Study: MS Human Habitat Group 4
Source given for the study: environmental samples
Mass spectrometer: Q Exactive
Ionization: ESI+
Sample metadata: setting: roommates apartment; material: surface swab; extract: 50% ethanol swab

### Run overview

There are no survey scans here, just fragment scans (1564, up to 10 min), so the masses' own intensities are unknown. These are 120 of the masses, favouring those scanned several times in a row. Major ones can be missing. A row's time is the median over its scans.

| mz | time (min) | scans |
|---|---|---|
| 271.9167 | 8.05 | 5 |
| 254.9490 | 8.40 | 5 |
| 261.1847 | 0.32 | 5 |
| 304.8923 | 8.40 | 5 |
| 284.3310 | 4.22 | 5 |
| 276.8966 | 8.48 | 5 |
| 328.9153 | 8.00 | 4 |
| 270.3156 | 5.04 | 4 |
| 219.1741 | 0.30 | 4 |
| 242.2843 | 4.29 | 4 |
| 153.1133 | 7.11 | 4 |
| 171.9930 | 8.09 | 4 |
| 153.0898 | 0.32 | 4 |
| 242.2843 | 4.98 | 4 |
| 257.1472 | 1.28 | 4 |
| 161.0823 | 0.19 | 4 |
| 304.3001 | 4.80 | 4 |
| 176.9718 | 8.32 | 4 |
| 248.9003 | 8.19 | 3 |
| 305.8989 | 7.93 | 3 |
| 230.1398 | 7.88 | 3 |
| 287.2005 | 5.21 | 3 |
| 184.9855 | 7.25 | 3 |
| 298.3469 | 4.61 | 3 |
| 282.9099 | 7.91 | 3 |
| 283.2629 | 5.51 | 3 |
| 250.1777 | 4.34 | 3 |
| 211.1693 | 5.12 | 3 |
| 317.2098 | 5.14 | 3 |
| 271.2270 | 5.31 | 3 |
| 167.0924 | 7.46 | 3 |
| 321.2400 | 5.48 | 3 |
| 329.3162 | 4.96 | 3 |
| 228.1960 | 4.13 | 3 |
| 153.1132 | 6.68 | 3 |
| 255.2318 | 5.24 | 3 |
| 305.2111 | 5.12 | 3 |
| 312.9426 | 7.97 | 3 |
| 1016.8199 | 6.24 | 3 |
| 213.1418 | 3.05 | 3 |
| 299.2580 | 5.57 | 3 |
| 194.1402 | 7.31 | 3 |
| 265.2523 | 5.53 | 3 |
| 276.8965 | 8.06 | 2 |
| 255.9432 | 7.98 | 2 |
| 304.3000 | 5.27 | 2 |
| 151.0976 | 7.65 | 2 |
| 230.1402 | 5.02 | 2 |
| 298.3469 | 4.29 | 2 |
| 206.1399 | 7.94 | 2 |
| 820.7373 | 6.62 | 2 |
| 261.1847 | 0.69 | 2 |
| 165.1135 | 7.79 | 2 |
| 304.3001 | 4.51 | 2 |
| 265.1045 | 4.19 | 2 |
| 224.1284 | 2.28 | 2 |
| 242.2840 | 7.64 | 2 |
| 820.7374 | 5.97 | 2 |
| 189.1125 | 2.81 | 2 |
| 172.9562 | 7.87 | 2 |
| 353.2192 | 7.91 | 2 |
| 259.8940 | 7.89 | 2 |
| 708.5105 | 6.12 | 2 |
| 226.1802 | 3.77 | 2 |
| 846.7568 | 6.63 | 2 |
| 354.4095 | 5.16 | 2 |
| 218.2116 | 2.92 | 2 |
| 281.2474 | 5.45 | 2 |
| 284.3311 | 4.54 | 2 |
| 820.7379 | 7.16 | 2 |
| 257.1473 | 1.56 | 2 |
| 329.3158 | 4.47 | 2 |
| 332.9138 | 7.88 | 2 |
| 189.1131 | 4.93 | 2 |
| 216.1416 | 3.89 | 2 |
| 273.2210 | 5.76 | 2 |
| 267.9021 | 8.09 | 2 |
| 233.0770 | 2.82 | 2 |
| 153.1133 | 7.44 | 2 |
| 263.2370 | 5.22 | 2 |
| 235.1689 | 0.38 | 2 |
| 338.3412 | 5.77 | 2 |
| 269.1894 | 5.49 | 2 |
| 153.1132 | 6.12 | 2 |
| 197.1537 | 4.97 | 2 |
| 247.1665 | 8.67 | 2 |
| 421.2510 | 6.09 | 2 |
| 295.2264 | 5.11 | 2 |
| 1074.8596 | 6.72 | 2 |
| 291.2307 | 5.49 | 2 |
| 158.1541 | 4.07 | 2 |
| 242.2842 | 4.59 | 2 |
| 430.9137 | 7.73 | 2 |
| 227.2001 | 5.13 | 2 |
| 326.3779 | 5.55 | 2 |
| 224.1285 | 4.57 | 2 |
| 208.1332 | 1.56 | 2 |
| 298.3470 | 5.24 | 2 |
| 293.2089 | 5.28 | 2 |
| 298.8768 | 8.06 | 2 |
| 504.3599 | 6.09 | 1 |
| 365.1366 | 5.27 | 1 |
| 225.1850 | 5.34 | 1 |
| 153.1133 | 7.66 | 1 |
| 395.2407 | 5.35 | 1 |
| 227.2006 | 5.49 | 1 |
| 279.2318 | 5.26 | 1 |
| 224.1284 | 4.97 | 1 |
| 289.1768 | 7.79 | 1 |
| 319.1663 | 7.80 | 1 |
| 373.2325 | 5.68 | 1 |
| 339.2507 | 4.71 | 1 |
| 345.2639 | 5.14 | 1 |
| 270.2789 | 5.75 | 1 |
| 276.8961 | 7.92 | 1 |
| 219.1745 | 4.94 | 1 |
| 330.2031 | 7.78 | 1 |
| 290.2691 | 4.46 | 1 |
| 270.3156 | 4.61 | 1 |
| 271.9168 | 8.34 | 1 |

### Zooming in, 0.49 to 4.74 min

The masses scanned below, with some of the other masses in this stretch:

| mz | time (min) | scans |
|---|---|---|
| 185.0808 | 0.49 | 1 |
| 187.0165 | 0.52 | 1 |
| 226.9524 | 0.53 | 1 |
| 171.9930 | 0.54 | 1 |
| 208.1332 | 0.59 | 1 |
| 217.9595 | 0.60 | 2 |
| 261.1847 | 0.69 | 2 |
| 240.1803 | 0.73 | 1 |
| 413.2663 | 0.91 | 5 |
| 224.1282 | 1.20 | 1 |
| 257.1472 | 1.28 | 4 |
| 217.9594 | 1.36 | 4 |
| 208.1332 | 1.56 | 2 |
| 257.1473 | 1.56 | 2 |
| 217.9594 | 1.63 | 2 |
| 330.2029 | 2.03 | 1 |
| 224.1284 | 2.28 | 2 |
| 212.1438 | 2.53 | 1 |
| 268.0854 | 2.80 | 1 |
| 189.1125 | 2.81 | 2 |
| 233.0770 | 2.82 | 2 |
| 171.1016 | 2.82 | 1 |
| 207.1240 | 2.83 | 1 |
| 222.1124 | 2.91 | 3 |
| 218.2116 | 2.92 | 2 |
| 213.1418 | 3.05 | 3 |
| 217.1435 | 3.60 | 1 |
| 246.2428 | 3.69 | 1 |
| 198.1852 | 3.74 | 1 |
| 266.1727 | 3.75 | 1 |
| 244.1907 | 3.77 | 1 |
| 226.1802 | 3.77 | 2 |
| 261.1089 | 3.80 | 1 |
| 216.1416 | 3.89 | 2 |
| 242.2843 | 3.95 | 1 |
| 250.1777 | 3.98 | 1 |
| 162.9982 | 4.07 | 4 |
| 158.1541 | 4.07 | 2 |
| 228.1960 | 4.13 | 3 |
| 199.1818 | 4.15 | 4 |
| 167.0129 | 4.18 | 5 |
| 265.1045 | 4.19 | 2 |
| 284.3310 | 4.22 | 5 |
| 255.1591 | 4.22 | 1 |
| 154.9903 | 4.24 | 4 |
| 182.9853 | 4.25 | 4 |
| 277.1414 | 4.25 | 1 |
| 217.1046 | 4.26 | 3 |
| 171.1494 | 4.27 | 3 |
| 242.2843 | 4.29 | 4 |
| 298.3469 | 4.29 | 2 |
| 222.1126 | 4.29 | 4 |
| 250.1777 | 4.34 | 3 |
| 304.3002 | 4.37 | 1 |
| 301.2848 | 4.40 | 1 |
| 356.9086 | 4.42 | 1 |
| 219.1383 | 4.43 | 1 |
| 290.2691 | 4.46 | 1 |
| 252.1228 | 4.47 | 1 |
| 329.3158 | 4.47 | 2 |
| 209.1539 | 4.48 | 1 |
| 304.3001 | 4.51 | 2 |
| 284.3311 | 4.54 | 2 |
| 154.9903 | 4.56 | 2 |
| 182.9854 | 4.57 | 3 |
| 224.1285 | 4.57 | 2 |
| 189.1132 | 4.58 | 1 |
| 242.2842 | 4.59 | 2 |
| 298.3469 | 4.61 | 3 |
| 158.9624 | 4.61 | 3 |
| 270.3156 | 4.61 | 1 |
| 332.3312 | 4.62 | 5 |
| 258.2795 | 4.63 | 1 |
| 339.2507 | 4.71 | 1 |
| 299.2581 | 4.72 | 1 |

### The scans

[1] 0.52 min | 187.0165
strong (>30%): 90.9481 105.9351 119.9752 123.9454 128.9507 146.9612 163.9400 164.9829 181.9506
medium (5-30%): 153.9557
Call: Likely inorganic or metal-containing ion.

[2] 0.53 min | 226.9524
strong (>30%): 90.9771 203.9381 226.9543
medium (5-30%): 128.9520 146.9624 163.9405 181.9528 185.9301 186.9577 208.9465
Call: Likely salt cluster ion.

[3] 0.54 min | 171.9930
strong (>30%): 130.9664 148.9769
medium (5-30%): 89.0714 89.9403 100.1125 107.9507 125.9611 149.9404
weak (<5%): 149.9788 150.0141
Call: Likely inorganic or metal-containing ion.

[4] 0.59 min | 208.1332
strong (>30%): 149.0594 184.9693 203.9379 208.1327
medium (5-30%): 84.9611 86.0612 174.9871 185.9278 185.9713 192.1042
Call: Best ion formula, uncertain: C12H18NO2+. Much of the strong signal is not assigned to this ion.

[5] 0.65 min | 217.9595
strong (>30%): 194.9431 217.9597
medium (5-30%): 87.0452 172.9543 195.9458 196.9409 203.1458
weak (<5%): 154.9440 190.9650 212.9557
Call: Likely inorganic or metal-containing ion.

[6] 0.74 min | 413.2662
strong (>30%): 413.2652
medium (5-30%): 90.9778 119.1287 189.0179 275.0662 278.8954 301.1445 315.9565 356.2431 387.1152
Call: Best ion formula, uncertain: C24H38NaO4+.

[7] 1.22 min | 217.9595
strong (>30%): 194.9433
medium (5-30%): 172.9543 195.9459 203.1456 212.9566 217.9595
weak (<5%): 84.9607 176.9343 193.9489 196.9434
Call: Likely inorganic or metal-containing ion.

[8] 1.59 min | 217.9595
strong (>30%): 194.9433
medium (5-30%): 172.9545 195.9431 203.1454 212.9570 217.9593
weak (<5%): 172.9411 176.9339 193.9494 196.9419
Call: Likely inorganic or metal-containing ion.

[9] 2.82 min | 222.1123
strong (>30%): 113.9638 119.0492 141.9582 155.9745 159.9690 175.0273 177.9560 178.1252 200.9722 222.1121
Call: Ion formula C12H16NO3+; adduct and structure open. This scan alone may not settle the call. Much of the strong signal is not assigned to this ion.

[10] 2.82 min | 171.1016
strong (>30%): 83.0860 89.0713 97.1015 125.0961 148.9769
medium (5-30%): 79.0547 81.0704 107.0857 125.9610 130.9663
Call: Likely formula C9H14O3 ([M+H]+, ion C9H15O3+).
Peak assignments: 79.0547: C6H7+ (loss of C3H8O3) | 81.0704: C6H9+ (loss of C3H6O3) | 83.0860: C6H11+ (loss of C3H4O3) | 97.1015: C7H13+ (loss of C2H2O3) | 107.0857: C8H11+ (loss of CH2O2 + H2O) | 125.0961: C8H13O+ (loss of CH2O2)

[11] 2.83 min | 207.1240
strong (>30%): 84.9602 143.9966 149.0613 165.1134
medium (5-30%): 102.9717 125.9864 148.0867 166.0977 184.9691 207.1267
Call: Best ion formula, uncertain: C10H15N4O+. The call may need more than this one scan. Much of the strong signal is not assigned to this ion.

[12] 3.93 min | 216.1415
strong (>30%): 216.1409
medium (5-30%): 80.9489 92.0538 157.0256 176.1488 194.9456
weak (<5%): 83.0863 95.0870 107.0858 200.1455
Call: By mass alone: 83.0863 C6H11+.

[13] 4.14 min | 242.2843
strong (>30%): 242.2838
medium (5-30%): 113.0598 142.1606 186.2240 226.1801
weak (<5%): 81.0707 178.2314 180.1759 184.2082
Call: Ion formula C16H36N+; adduct and structure open. This scan alone may not settle the call.

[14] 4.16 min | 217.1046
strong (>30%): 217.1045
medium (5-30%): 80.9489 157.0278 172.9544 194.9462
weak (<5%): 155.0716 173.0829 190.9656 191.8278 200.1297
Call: Likely inorganic or metal-containing ion.

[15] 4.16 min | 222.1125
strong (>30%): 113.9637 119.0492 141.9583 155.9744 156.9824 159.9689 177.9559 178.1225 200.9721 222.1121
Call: Ion formula C12H16NO3+; adduct and structure open. This scan alone may not settle the call. Much of the strong signal is not assigned to this ion.

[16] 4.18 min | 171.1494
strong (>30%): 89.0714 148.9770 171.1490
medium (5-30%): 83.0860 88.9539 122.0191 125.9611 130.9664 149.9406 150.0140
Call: Ion formula C9H19N2O+; adduct and structure open. This scan alone may not settle the call.

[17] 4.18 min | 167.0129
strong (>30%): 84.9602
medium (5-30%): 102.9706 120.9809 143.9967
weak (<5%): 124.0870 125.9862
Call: Likely inorganic or metal-containing ion.

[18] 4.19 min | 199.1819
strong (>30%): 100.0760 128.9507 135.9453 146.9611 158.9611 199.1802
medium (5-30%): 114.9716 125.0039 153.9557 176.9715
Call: By mass alone: 100.0760 C5H10NO+.

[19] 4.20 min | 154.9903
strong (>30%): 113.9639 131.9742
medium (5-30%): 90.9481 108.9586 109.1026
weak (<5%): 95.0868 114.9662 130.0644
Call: Likely inorganic or metal-containing ion.

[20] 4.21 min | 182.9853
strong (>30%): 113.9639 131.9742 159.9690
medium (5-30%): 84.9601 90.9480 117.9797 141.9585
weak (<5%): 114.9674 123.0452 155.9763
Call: Likely inorganic or metal-containing ion.

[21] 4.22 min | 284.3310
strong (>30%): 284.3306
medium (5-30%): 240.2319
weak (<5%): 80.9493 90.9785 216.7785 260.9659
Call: Best ion formula, uncertain: C19H42N+.

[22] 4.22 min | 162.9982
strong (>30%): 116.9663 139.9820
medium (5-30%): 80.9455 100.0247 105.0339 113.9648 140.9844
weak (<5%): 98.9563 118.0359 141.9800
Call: Likely inorganic or metal-containing ion.

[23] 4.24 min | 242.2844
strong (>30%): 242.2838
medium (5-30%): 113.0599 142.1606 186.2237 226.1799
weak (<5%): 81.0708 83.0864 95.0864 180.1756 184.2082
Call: Ion formula C16H36N+; adduct and structure open.

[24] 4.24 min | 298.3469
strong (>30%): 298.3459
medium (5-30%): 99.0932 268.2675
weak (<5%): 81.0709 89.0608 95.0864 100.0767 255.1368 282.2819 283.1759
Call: By mass alone: 95.0864 C7H11+.

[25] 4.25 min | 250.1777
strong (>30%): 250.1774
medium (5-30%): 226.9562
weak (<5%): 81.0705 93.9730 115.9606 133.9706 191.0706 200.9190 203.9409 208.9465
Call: Ion formula C13H25NNaO2+; adduct and structure open. Another ion of the same compound would help confirm this.

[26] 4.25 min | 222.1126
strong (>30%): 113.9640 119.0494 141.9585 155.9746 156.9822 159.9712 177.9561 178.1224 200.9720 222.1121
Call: Ion formula C12H16NO3+; adduct and structure open. This scan alone may not settle the call. Much of the strong signal is not assigned to this ion.

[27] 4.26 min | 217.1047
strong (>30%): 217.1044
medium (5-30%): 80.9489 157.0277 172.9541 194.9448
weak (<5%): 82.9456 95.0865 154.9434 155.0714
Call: Likely inorganic or metal-containing ion.

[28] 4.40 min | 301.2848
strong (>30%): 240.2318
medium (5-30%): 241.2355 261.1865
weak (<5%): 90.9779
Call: Likely formula C17H36N2O2 ([M+H]+, ion C17H37N2O2+). This scan alone may not settle the call.
Peak assignments: 240.2318: C15H30NO+ (loss of C2H7NO)
Ranked candidates for C17H36N2O2 [M+H]+: 25% lauramidopropyl dimethylamine oxide, CCCCCCCCCCCC(=O)NCCC[N+](C)(C)[O-] | 75% something else

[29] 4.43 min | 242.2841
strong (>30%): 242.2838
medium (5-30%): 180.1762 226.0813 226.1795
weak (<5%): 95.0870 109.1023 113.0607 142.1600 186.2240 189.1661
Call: Best ion formula, uncertain: C16H36N+.

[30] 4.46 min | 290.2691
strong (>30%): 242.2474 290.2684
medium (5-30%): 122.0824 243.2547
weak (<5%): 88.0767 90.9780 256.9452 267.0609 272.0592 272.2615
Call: Best ion formula, uncertain: C16H36NO3+. The call may need more than this one scan.
Peak assignments: 88.0767: C4H10NO+ | 122.0824: C4H12NO3+ (loss of C12H24) | 242.2474: C15H32NO+ (loss of CH4O2) | 290.2684: C16H36NO3+ (precursor)
Ranked candidates for C16H35NO3 [M+H]+: 34% N,N-bis(2-hydroxyethyl)dodecan-1-amine oxide, CCCCCCCCCCCC[N+]([O-])(CCO)CCO | 66% something else

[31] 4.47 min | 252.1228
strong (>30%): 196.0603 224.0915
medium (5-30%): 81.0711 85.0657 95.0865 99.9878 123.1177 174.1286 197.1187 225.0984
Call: Losses from the precursor: C2H4 to 224.0915, C4H8 to 196.0603. Formula candidates: C13H18NO4+, score 0.83. Assuming C13H18NO4+: assigned ions: 224.0915 C11H14NO4+, 197.1187 C11H17O3+, 196.0603 C9H10NO4+, 174.1286 C12H16N+, 123.1177 C9H15+, 95.0865 C7H11+, 85.0657 C5H9O+, 81.0711 C6H9+.

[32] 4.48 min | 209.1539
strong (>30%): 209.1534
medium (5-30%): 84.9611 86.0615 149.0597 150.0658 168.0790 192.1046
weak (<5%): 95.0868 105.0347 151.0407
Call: Best ion formula, uncertain: C13H21O2+. This scan alone may not settle the call.

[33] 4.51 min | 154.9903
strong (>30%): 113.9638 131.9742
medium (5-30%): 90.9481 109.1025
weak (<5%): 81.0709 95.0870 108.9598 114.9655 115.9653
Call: Probably not a sample metabolite as such: iron adduct ion, FeC4H7N2O+.

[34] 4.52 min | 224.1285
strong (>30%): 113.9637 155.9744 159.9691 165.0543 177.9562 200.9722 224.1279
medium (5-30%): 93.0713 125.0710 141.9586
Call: Best ion formula, uncertain: C12H18NO3+. This scan alone may not settle the call. Much of the strong signal is not assigned to this ion.

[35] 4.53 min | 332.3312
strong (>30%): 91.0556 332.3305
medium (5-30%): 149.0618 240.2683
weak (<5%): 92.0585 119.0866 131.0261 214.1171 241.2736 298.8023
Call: Best ion formula, uncertain: C23H42N+. The call may need more than this one scan.

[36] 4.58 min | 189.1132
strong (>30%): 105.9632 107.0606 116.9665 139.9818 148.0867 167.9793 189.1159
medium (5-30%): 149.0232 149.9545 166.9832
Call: By mass alone: 148.0867 C8H10N3+, 107.0606 C6H7N2+.

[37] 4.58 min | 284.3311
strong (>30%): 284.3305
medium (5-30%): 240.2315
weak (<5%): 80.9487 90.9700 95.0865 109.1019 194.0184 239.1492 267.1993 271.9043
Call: Best ion formula, uncertain: C19H42N+. This scan alone may not settle the call.

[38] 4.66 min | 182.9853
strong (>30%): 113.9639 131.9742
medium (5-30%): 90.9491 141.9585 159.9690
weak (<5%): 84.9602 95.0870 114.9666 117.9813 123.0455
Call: Likely inorganic or metal-containing ion.

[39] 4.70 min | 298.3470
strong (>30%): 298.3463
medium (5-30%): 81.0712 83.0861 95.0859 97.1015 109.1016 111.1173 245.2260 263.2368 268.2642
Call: Best ion formula, uncertain: C20H44N+. This scan alone may not settle the call.

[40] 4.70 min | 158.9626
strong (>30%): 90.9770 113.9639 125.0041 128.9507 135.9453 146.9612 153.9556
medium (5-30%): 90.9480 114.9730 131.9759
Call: Likely salt cluster ion.

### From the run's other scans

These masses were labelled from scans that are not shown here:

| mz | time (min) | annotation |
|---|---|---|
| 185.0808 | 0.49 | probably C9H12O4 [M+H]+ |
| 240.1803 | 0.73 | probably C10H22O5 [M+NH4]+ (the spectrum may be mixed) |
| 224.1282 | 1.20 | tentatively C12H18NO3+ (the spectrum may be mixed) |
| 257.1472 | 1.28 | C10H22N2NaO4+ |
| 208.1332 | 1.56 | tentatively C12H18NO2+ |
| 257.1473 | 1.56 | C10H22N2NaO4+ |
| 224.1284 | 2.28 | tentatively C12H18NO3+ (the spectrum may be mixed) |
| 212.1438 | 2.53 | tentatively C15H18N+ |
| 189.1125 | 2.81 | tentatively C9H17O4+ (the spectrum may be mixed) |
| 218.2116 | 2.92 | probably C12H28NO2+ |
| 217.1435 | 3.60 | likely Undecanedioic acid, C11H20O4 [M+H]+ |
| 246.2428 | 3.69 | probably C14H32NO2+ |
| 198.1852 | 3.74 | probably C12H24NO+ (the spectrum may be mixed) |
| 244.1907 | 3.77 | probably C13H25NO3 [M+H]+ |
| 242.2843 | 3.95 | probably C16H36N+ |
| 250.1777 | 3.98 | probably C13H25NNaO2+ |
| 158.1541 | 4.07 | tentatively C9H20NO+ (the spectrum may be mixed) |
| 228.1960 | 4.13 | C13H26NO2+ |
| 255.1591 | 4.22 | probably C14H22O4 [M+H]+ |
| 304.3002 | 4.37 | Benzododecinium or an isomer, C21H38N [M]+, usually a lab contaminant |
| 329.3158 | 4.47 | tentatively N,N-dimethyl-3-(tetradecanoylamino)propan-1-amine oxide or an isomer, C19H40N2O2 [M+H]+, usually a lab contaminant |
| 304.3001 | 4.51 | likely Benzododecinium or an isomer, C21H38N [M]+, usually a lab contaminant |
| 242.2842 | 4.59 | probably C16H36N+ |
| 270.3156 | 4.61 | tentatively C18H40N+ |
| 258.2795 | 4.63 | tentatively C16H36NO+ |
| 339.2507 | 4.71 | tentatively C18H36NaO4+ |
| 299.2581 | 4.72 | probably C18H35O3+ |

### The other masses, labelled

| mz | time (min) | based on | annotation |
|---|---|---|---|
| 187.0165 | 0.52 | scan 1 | probably an inorganic or metal-containing ion |
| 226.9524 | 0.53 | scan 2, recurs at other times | probably a salt cluster ion (perhaps background, or a peak's tail) |
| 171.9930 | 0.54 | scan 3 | probably an inorganic or metal-containing ion |
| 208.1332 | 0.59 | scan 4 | tentatively C12H18NO2+ (the spectrum may be mixed) |
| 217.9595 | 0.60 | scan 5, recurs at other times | probably an inorganic or metal-containing ion (perhaps background, or a peak's tail) |
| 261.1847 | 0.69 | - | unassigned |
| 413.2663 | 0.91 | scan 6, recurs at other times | tentatively C24H38NaO4+ (perhaps background, or a peak's tail) |
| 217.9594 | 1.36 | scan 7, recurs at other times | probably an inorganic or metal-containing ion (perhaps background, or a peak's tail) |
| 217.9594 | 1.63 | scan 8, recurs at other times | probably an inorganic or metal-containing ion (perhaps background, or a peak's tail) |
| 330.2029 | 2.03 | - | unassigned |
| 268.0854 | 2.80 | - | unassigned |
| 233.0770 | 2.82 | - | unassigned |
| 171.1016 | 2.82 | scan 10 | probably C9H14O3 [M+H]+ |
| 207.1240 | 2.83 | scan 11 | tentatively C10H15N4O+ (the spectrum may be mixed) |
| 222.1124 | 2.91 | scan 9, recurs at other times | probably C12H16NO3+ (the spectrum may be mixed) (perhaps background, or a peak's tail) |
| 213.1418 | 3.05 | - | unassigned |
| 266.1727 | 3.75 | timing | probably [M+Na]+ of the molecule that gives 244.1907 (C13H25NO3) |
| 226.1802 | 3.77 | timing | probably [M+H-H2O]+ of the molecule that gives 244.1907 (C13H25NO3) |
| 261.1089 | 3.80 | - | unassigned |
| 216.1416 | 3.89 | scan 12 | unassigned |
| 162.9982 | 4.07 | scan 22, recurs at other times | probably an inorganic or metal-containing ion (perhaps background, or a peak's tail) |
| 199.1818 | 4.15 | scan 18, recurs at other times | unassigned (perhaps background, or a peak's tail) |
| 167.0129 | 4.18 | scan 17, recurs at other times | probably an inorganic or metal-containing ion (perhaps background, or a peak's tail) |
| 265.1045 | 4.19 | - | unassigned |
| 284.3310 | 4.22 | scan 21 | tentatively C19H42N+ |
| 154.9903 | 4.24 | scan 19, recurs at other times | probably an inorganic or metal-containing ion (perhaps background, or a peak's tail) |
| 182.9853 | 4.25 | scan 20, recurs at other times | probably an inorganic or metal-containing ion (perhaps background, or a peak's tail) |
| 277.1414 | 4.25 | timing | probably [M+Na]+ of the molecule that gives 255.1591 (C14H22O4) |
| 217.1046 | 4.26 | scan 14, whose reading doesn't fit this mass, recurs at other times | unassigned (perhaps background, or a peak's tail) |
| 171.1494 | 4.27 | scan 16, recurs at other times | probably C9H19N2O+ (perhaps background, or a peak's tail) |
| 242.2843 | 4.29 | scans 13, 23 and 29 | probably C16H36N+ |
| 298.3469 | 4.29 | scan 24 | unassigned |
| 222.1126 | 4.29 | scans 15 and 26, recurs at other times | probably C12H16NO3+ (the spectrum may be mixed) (perhaps background, or a peak's tail) |
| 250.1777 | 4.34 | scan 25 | probably C13H25NNaO2+ |
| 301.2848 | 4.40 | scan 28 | probably C17H36N2O2 [M+H]+ |
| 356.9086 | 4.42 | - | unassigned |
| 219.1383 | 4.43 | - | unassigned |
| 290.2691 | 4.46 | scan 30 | tentatively C16H36NO3+ |
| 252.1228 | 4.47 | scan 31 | unassigned |
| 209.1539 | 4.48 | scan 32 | tentatively C13H21O2+ |
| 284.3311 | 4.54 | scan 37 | tentatively C19H42N+ |
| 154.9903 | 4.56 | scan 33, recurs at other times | probably an iron adduct ion (perhaps background, or a peak's tail) |
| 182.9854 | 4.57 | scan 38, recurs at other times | probably an inorganic or metal-containing ion (perhaps background, or a peak's tail) |
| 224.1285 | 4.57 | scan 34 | tentatively C12H18NO3+ (the spectrum may be mixed) |
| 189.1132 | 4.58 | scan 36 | unassigned |
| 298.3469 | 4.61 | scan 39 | tentatively C20H44N+ |
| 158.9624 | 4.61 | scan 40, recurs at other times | probably a salt cluster ion (perhaps background, or a peak's tail) |
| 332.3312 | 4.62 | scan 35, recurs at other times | tentatively C23H42N+ (perhaps background, or a peak's tail) |

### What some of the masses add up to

- At 3.77 min, 3 masses probably come from one molecule, C13H25NO3: 244.1907 [M+H]+, 266.1727 [M+Na]+ and 226.1802 [M+H-H2O]+.
- At 4.22 min, 2 masses probably come from one molecule, C14H22O4: 255.1591 [M+H]+ and 277.1414 [M+Na]+.